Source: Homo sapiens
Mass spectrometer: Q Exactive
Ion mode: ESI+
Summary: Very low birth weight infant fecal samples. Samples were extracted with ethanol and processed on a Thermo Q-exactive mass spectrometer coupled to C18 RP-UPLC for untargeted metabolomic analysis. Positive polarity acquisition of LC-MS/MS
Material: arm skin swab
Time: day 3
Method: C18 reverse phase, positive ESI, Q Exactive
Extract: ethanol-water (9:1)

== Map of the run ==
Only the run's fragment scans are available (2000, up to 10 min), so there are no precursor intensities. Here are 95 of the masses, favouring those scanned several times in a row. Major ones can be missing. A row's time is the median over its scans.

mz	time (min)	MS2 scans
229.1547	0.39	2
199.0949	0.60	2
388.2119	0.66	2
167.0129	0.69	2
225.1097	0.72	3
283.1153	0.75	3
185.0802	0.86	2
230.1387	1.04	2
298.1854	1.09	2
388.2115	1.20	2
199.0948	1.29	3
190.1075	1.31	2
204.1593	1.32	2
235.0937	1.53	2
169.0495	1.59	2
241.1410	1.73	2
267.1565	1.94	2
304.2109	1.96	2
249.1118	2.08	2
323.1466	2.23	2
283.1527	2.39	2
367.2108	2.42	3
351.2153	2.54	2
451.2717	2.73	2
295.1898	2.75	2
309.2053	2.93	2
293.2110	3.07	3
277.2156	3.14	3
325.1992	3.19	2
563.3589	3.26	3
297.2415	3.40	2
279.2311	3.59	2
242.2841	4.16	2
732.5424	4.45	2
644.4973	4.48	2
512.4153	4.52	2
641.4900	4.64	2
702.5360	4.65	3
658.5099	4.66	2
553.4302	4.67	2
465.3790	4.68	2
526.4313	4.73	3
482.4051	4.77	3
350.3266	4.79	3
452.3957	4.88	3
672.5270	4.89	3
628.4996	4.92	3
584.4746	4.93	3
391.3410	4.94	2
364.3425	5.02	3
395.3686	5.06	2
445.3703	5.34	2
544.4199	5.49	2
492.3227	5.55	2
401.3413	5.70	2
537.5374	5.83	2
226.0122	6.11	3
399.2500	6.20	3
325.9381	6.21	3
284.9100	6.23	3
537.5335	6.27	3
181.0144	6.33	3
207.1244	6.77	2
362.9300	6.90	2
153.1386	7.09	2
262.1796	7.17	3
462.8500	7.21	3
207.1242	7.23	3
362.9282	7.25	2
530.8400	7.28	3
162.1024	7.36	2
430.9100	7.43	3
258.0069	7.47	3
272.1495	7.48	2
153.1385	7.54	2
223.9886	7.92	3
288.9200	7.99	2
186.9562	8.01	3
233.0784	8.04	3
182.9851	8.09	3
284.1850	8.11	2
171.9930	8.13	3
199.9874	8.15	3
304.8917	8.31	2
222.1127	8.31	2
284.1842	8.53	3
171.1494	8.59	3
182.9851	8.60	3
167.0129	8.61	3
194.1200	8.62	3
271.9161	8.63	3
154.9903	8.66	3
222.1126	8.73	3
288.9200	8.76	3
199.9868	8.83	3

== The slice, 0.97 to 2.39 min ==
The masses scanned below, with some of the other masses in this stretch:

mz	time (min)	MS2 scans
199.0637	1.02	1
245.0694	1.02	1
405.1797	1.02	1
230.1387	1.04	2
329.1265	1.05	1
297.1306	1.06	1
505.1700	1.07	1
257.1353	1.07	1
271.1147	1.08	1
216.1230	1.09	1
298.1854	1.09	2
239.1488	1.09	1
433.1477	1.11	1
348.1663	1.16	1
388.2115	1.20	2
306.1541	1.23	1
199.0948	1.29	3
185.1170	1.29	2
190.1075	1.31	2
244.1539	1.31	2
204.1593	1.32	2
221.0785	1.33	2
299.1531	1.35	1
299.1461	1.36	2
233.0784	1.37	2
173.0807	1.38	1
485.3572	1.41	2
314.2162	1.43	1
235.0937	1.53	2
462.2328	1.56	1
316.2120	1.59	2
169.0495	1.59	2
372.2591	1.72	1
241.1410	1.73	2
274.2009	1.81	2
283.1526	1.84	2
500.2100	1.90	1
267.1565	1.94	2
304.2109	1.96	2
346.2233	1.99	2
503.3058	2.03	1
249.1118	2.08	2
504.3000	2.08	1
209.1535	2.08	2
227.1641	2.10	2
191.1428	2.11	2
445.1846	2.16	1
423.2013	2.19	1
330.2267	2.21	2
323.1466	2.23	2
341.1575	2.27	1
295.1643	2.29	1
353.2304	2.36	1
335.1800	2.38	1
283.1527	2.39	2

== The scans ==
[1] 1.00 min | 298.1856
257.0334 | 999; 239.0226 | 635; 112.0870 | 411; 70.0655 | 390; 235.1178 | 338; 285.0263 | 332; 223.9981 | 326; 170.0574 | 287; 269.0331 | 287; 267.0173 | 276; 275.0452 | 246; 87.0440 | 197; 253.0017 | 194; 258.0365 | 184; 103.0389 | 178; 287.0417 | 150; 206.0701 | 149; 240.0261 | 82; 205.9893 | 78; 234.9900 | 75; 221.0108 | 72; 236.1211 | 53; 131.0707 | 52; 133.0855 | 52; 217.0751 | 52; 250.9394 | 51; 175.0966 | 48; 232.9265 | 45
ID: Ion formula probably C12H28NO7+. Some main peaks are unassigned, so the spectrum may be mixed.

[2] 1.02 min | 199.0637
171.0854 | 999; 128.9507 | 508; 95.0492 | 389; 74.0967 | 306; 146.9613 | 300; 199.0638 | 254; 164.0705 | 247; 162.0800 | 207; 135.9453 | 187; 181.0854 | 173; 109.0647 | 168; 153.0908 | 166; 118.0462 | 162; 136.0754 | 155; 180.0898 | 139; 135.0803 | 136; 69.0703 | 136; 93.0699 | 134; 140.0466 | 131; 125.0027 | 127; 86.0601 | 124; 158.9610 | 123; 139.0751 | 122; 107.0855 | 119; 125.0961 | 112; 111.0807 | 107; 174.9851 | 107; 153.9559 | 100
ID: By mass alone: 107.0855 C8H11+, 93.0699 C7H9+, 86.0601 C4H8NO+, 69.0703 C5H9+. Formula: undetermined. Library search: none.

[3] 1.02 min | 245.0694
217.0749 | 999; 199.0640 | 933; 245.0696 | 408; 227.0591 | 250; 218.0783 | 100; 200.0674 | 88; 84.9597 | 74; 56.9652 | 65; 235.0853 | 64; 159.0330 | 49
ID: Likely metal adduct ion. (p = 0.85)

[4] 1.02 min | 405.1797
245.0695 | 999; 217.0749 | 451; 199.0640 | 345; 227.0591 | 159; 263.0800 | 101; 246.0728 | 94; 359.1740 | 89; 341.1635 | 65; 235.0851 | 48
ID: Tentative formulas, best first: C16H29N4O6S+, score 0.18. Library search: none.

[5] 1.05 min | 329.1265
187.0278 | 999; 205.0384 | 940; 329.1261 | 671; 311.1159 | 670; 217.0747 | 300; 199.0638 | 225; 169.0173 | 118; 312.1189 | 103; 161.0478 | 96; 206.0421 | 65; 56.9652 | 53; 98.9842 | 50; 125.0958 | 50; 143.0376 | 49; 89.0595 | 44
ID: Losses from the precursor: H2O to 311.1159. Tentative formulas, best first: C15H22ClN2O4+, score 0.12. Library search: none.

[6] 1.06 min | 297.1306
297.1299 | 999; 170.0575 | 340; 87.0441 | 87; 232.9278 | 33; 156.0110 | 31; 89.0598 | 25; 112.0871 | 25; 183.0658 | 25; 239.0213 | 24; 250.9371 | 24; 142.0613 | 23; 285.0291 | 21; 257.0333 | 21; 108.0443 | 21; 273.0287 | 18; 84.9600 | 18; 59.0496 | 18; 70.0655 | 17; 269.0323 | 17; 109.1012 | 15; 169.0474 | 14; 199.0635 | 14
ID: By mass alone: 89.0598 C4H9O2+, 87.0441 C4H7O2+, 59.0496 C3H7O+. Formula: undetermined. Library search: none.

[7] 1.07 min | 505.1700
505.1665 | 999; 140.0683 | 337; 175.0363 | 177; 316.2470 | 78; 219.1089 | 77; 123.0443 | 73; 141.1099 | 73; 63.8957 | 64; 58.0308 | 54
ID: Ion formula probably C23H30NaO11+. This scan alone may not settle the call.

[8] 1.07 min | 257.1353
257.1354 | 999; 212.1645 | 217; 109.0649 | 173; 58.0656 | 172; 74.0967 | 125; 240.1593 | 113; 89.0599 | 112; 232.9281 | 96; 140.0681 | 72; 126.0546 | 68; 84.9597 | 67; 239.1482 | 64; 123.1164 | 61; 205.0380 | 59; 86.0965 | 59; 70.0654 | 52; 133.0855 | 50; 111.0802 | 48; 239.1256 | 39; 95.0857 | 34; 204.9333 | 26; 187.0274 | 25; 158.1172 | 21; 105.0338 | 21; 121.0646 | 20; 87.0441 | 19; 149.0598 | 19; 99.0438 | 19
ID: Losses from the precursor: H2O to 239.1256. By mass alone: 95.0857 C7H11+, 89.0599 C4H9O2+, 87.0441 C4H7O2+, 58.0656 C3H8N+. Possible markers: 89.0599 (polyethylene glycol unit). Formula: undetermined. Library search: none.

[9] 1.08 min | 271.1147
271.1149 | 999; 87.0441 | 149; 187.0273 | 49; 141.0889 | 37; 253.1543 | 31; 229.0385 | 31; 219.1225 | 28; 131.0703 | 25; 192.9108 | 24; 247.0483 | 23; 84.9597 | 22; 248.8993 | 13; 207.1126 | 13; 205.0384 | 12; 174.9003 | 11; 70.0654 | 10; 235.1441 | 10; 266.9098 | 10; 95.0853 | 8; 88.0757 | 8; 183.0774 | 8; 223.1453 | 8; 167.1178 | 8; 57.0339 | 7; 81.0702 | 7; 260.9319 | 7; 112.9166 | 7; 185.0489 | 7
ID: Likely formula C11H20O6 ([M+Na]+, ion C11H20NaO6+). This scan alone may not settle the call. (p = 0.71).
Peak assignments: 271.1149 = C11H20NaO6+ (precursor); 219.1225 = C10H19O5+ (loss of CHNaO); 141.0889 = C6H14NaO2+; 131.0703 = C6H11O3+; 95.0853 = C7H11+; 87.0441 = C4H7O2+; 81.0702 = C6H9+; 57.0339 = C3H5O+

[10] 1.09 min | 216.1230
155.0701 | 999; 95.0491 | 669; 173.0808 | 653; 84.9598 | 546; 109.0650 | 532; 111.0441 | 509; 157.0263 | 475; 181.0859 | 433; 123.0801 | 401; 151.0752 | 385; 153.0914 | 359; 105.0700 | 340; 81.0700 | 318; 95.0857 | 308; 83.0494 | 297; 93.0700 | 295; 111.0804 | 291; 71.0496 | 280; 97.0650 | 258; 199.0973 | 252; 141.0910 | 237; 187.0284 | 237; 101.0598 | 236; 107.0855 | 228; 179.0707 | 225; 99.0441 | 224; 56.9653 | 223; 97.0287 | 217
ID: Likely formula C10H14O4 ([M+NH4]+, ion C10H18NO4+). (p = 0.77).
Peak assignments: 199.0973 = C10H15O4+ (loss of NH3); 181.0859 = C10H13O3+ (loss of H2O + NH3); 173.0808 = C8H13O4+ (loss of C2H5N); 155.0701 = C8H11O3+ (loss of C2H7NO); 153.0914 = C9H13O2+ (loss of CH5NO2); 151.0752 = C9H11O2+; 141.0910 = C8H13O2+ (loss of C2H5NO2); 123.0801 = C8H11O+ (loss of C2H7NO3); 111.0804 = C7H11O+; 111.0441 = C6H7O2+; 109.0650 = C7H9O+; 107.0855 = C8H11+; 105.0700 = C8H9+; 101.0598 = C5H9O2+; 99.0441 = C5H7O2+; 97.0650 = C6H9O+; 97.0287 = C5H5O2+; 95.0857 = C7H11+; 95.0491 = C6H7O+; 93.0700 = C7H9+; 83.0494 = C5H7O+; 81.0700 = C6H9+; 71.0496 = C4H7O+

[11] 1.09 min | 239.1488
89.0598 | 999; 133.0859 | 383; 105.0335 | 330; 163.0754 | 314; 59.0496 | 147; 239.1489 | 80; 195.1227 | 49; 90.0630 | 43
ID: Likely pentaethylene glycol, OCCOCCOCCOCCOCCO or a close isomer (C10H22O6, [M+H]+). (p = 0.73). Class: Organooxygen compounds.
Peak assignments: 239.1489 = C10H23O6+ (precursor); 195.1227 = C8H19O5+ (loss of C2H4O); 133.0859 = C6H13O3+; 105.0335 = C7H5O+; 89.0598 = C4H9O2+; 59.0496 = C3H7O+
Structure candidates for C10H22O6 [M+H]+, most likely first: pentaethylene glycol, OCCOCCOCCOCCOCCO, p=45%; not listed, p=55%

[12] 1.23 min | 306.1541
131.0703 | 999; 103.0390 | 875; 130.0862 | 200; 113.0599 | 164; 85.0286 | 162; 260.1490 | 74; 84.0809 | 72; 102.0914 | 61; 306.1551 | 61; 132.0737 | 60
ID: Ion formula probably C13H24NO7+. (p = 0.51).
Peak assignments: 306.1551 = C13H24NO7+ (precursor); 260.1490 = C12H22NO5+ (loss of CH2O2); 131.0703 = C6H11O3+; 130.0862 = C6H12NO2+; 113.0599 = C6H9O2+; 103.0390 = C4H7O3+; 102.0914 = C5H12NO+; 85.0286 = C4H5O2+; 84.0809 = C5H10N+

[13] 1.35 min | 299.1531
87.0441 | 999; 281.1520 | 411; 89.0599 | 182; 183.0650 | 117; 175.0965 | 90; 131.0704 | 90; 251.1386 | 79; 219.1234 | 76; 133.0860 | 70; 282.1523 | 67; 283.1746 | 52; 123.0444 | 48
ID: By mass alone: 89.0599 C4H9O2+, 87.0441 C4H7O2+. Possible markers: 89.0599 (polyethylene glycol unit). Formula: undetermined. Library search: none.

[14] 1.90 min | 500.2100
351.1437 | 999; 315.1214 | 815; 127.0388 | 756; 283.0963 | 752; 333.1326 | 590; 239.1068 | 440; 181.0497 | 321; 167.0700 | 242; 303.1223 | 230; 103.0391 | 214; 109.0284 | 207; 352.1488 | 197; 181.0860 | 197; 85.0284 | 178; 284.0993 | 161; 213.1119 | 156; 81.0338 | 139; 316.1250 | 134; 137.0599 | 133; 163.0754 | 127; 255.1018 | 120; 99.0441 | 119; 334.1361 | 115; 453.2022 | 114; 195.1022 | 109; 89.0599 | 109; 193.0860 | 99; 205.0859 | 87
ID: Composition C21H35NNaO11+; not identified further. Another ion of the same compound would help confirm this. (p = 0.97).
Peak assignments: 315.1214 = C18H19O5+; 255.1018 = C16H15O3+; 239.1068 = C16H15O2+; 213.1119 = C11H17O4+; 205.0859 = C12H13O3+; 195.1022 = C11H15O3+; 193.0860 = C11H13O3+; 181.0860 = C10H13O3+; 181.0497 = C9H9O4+; 167.0700 = C9H11O3+; 163.0754 = C10H11O2+; 137.0599 = C8H9O2+; 127.0388 = C6H7O3+; 109.0284 = C6H5O2+; 103.0391 = C4H7O3+; 99.0441 = C5H7O2+; 89.0599 = C4H9O2+; 85.0284 = C4H5O2+; 81.0338 = C5H5O+

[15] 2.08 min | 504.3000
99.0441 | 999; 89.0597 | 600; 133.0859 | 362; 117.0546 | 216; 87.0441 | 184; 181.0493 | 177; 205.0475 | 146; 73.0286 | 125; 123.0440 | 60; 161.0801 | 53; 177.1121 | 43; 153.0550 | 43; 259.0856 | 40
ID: Likely formula C21H42O12 ([M+NH4]+, ion C21H46NO12+). (p = 0.90). Class: Carboxylic acids and derivatives.
Peak assignments: 181.0493 = C9H9O4+; 177.1121 = C8H17O4+; 161.0801 = C7H13O4+; 153.0550 = C8H9O3+; 133.0859 = C6H13O3+; 123.0440 = C7H7O2+; 117.0546 = C5H9O3+; 99.0441 = C5H7O2+; 89.0597 = C4H9O2+; 87.0441 = C4H7O2+; 73.0286 = C3H5O2+
Structure candidates for C21H42O12 [M+NH4]+, most likely first: O=C(O)CCOCCOCCOCCOCCOCCOCCOCCOCCOCCO, p=26%; O=C(CCOCCOCCOCCOCCOCCOCCOCCOCCO)OCCO (in silico), p=7%; not listed, p=67%

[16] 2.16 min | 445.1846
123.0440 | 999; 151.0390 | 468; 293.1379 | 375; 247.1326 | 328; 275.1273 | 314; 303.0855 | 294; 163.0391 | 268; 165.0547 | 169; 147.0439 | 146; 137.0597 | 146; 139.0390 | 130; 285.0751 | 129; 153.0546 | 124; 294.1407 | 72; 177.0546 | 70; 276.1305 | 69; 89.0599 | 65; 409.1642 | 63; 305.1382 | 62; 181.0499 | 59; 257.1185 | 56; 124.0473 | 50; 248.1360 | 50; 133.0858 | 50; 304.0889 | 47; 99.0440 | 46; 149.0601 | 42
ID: Likely formula C24H28O8 ([M+H]+, ion C24H29O8+). (p = 0.70). Class: Flavonoids.
Peak assignments: 409.1642 = C24H25O6+ (loss of 2 H2O); 305.1382 = C17H21O5+; 303.0855 = C16H15O6+; 293.1379 = C16H21O5+; 285.0751 = C16H13O5+; 275.1273 = C16H19O4+; 257.1185 = C16H17O3+; 247.1326 = C15H19O3+; 181.0499 = C9H9O4+; 177.0546 = C10H9O3+; 165.0547 = C9H9O3+; 163.0391 = C9H7O3+; 153.0546 = C8H9O3+; 151.0390 = C8H7O3+; 149.0601 = C9H9O2+; 147.0439 = C9H7O2+; 139.0390 = C7H7O3+; 137.0597 = C8H9O2+; 133.0858 = C6H13O3+; 123.0440 = C7H7O2+; 99.0440 = C5H7O2+; 89.0599 = C4H9O2+

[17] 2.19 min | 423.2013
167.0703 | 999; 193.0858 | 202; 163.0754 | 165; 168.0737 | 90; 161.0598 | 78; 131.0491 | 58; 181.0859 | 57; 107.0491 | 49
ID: Tentatively 5,5'-Dimethoxysecoisolariciresinol, COc1cc(CC(CO)C(CO)Cc2cc(OC)c(O)c(OC)c2)cc(OC)c1O (C22H30O8, [M+H]+). (p = 0.56). Class: Dibenzylbutane lignans.
Peak assignments: 193.0858 = C11H13O3+; 181.0859 = C10H13O3+; 167.0703 = C9H11O3+; 163.0754 = C10H11O2+; 161.0598 = C10H9O2+; 131.0491 = C9H7O+; 107.0491 = C7H7O+
Structure candidates for C22H30O8 [M+H]+, most likely first: 5,5'-Dimethoxysecoisolariciresinol, COc1cc(CC(CO)C(CO)Cc2cc(OC)c(O)c(OC)c2)cc(OC)c1O, p=56%; COc1cc(CC(O)C(O)CC(O)CCc2cc(OC)c(O)c(OC)c2)ccc1O, p=4%; not listed, p=40%

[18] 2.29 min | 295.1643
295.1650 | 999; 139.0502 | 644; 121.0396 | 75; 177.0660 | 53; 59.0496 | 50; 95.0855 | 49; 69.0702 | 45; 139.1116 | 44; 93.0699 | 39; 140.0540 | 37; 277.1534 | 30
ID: Ion formula probably C13H24N2NaO4+. This spectrum alone may not be enough to confirm it. (p = 0.70).
Peak assignments: 295.1650 = C13H24N2NaO4+ (precursor); 277.1534 = C13H22N2NaO3+ (loss of H2O); 139.1116 = C9H15O+; 139.0502 = C6H7N2O2+; 121.0396 = C6H5N2O+; 95.0855 = C7H11+; 93.0699 = C7H9+; 69.0702 = C5H9+; 59.0496 = C3H7O+
Structure candidates for C13H24N2O4 [M+Na]+, most likely first: CCCCC(=O)NC(CCCCNC(C)=O)C(=O)O (in silico), p=10%; CC(=O)NCCCCC(NC(=O)CC(C)C)C(=O)O (in silico), p=3%; not listed, p=87%

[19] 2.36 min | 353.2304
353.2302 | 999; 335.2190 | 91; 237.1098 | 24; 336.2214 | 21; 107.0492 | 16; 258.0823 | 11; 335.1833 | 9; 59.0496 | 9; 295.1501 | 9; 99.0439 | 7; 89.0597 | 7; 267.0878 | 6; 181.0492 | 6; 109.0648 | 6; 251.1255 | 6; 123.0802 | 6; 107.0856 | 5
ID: Likely formula C18H34O5 ([M+Na]+, ion C18H34NaO5+). (p = 0.96).
Peak assignments: 353.2302 = C18H34NaO5+ (precursor); 335.2190 = C18H32NaO4+ (loss of H2O); 295.1501 = C14H24NaO5+ (loss of C4H10); 251.1255 = C12H20NaO4+; 237.1098 = C11H18NaO4+; 123.0802 = C8H11O+; 109.0648 = C7H9O+; 107.0856 = C8H11+; 107.0492 = C7H7O+; 99.0439 = C5H7O2+; 59.0496 = C3H7O+

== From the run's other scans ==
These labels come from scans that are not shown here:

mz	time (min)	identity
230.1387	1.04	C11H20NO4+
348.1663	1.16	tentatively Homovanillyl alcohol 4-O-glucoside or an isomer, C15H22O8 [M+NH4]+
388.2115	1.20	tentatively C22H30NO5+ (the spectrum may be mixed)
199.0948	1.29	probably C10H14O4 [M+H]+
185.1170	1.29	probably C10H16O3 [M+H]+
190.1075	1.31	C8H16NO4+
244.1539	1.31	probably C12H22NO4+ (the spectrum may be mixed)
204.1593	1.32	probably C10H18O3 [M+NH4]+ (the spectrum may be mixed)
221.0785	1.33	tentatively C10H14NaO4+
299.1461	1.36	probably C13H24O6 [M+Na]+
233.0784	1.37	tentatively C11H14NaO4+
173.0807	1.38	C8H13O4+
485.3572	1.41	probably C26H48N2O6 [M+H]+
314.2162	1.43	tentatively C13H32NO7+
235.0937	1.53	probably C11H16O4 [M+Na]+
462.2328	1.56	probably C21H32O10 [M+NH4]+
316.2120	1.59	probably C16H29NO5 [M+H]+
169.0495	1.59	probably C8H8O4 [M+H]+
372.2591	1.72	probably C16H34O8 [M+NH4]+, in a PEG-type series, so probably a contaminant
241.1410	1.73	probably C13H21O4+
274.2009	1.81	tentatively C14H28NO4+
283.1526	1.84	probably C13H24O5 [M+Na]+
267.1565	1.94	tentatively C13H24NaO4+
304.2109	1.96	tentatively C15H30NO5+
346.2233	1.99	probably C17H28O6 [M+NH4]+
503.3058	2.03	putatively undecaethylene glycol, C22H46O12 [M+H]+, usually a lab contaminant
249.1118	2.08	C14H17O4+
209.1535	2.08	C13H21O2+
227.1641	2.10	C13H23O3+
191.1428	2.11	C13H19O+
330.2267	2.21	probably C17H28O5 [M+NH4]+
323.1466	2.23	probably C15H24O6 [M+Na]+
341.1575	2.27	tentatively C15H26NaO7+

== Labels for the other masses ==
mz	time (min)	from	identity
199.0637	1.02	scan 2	no label
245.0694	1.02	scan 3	probably a metal adduct ion
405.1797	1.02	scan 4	no label
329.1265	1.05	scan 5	no label
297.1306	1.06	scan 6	no label
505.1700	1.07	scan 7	tentatively C23H30NaO11+
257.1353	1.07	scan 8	no label
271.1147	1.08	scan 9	probably C11H20O6 [M+Na]+
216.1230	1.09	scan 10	probably C10H14O4 [M+NH4]+
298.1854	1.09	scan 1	tentatively C12H28NO7+ (the spectrum may be mixed)
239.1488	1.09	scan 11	likely pentaethylene glycol or an isomer, C10H22O6 [M+H]+, usually a lab contaminant
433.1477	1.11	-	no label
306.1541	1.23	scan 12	tentatively C13H24NO7+
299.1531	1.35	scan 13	no label
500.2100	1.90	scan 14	probably C21H35NNaO11+
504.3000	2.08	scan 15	probably C21H42O12 [M+NH4]+
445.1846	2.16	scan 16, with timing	probably C24H28O8 [M+H]+, though it may just be [M+Na]+ of the molecule that gives 423.2013 (tentatively 5,5'-Dimethoxysecoisolariciresinol)
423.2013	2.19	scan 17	tentatively 5,5'-Dimethoxysecoisolariciresinol, C22H30O8 [M+H]+
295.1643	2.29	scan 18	tentatively C13H24N2NaO4+
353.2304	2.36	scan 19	probably C18H34O5 [M+Na]+
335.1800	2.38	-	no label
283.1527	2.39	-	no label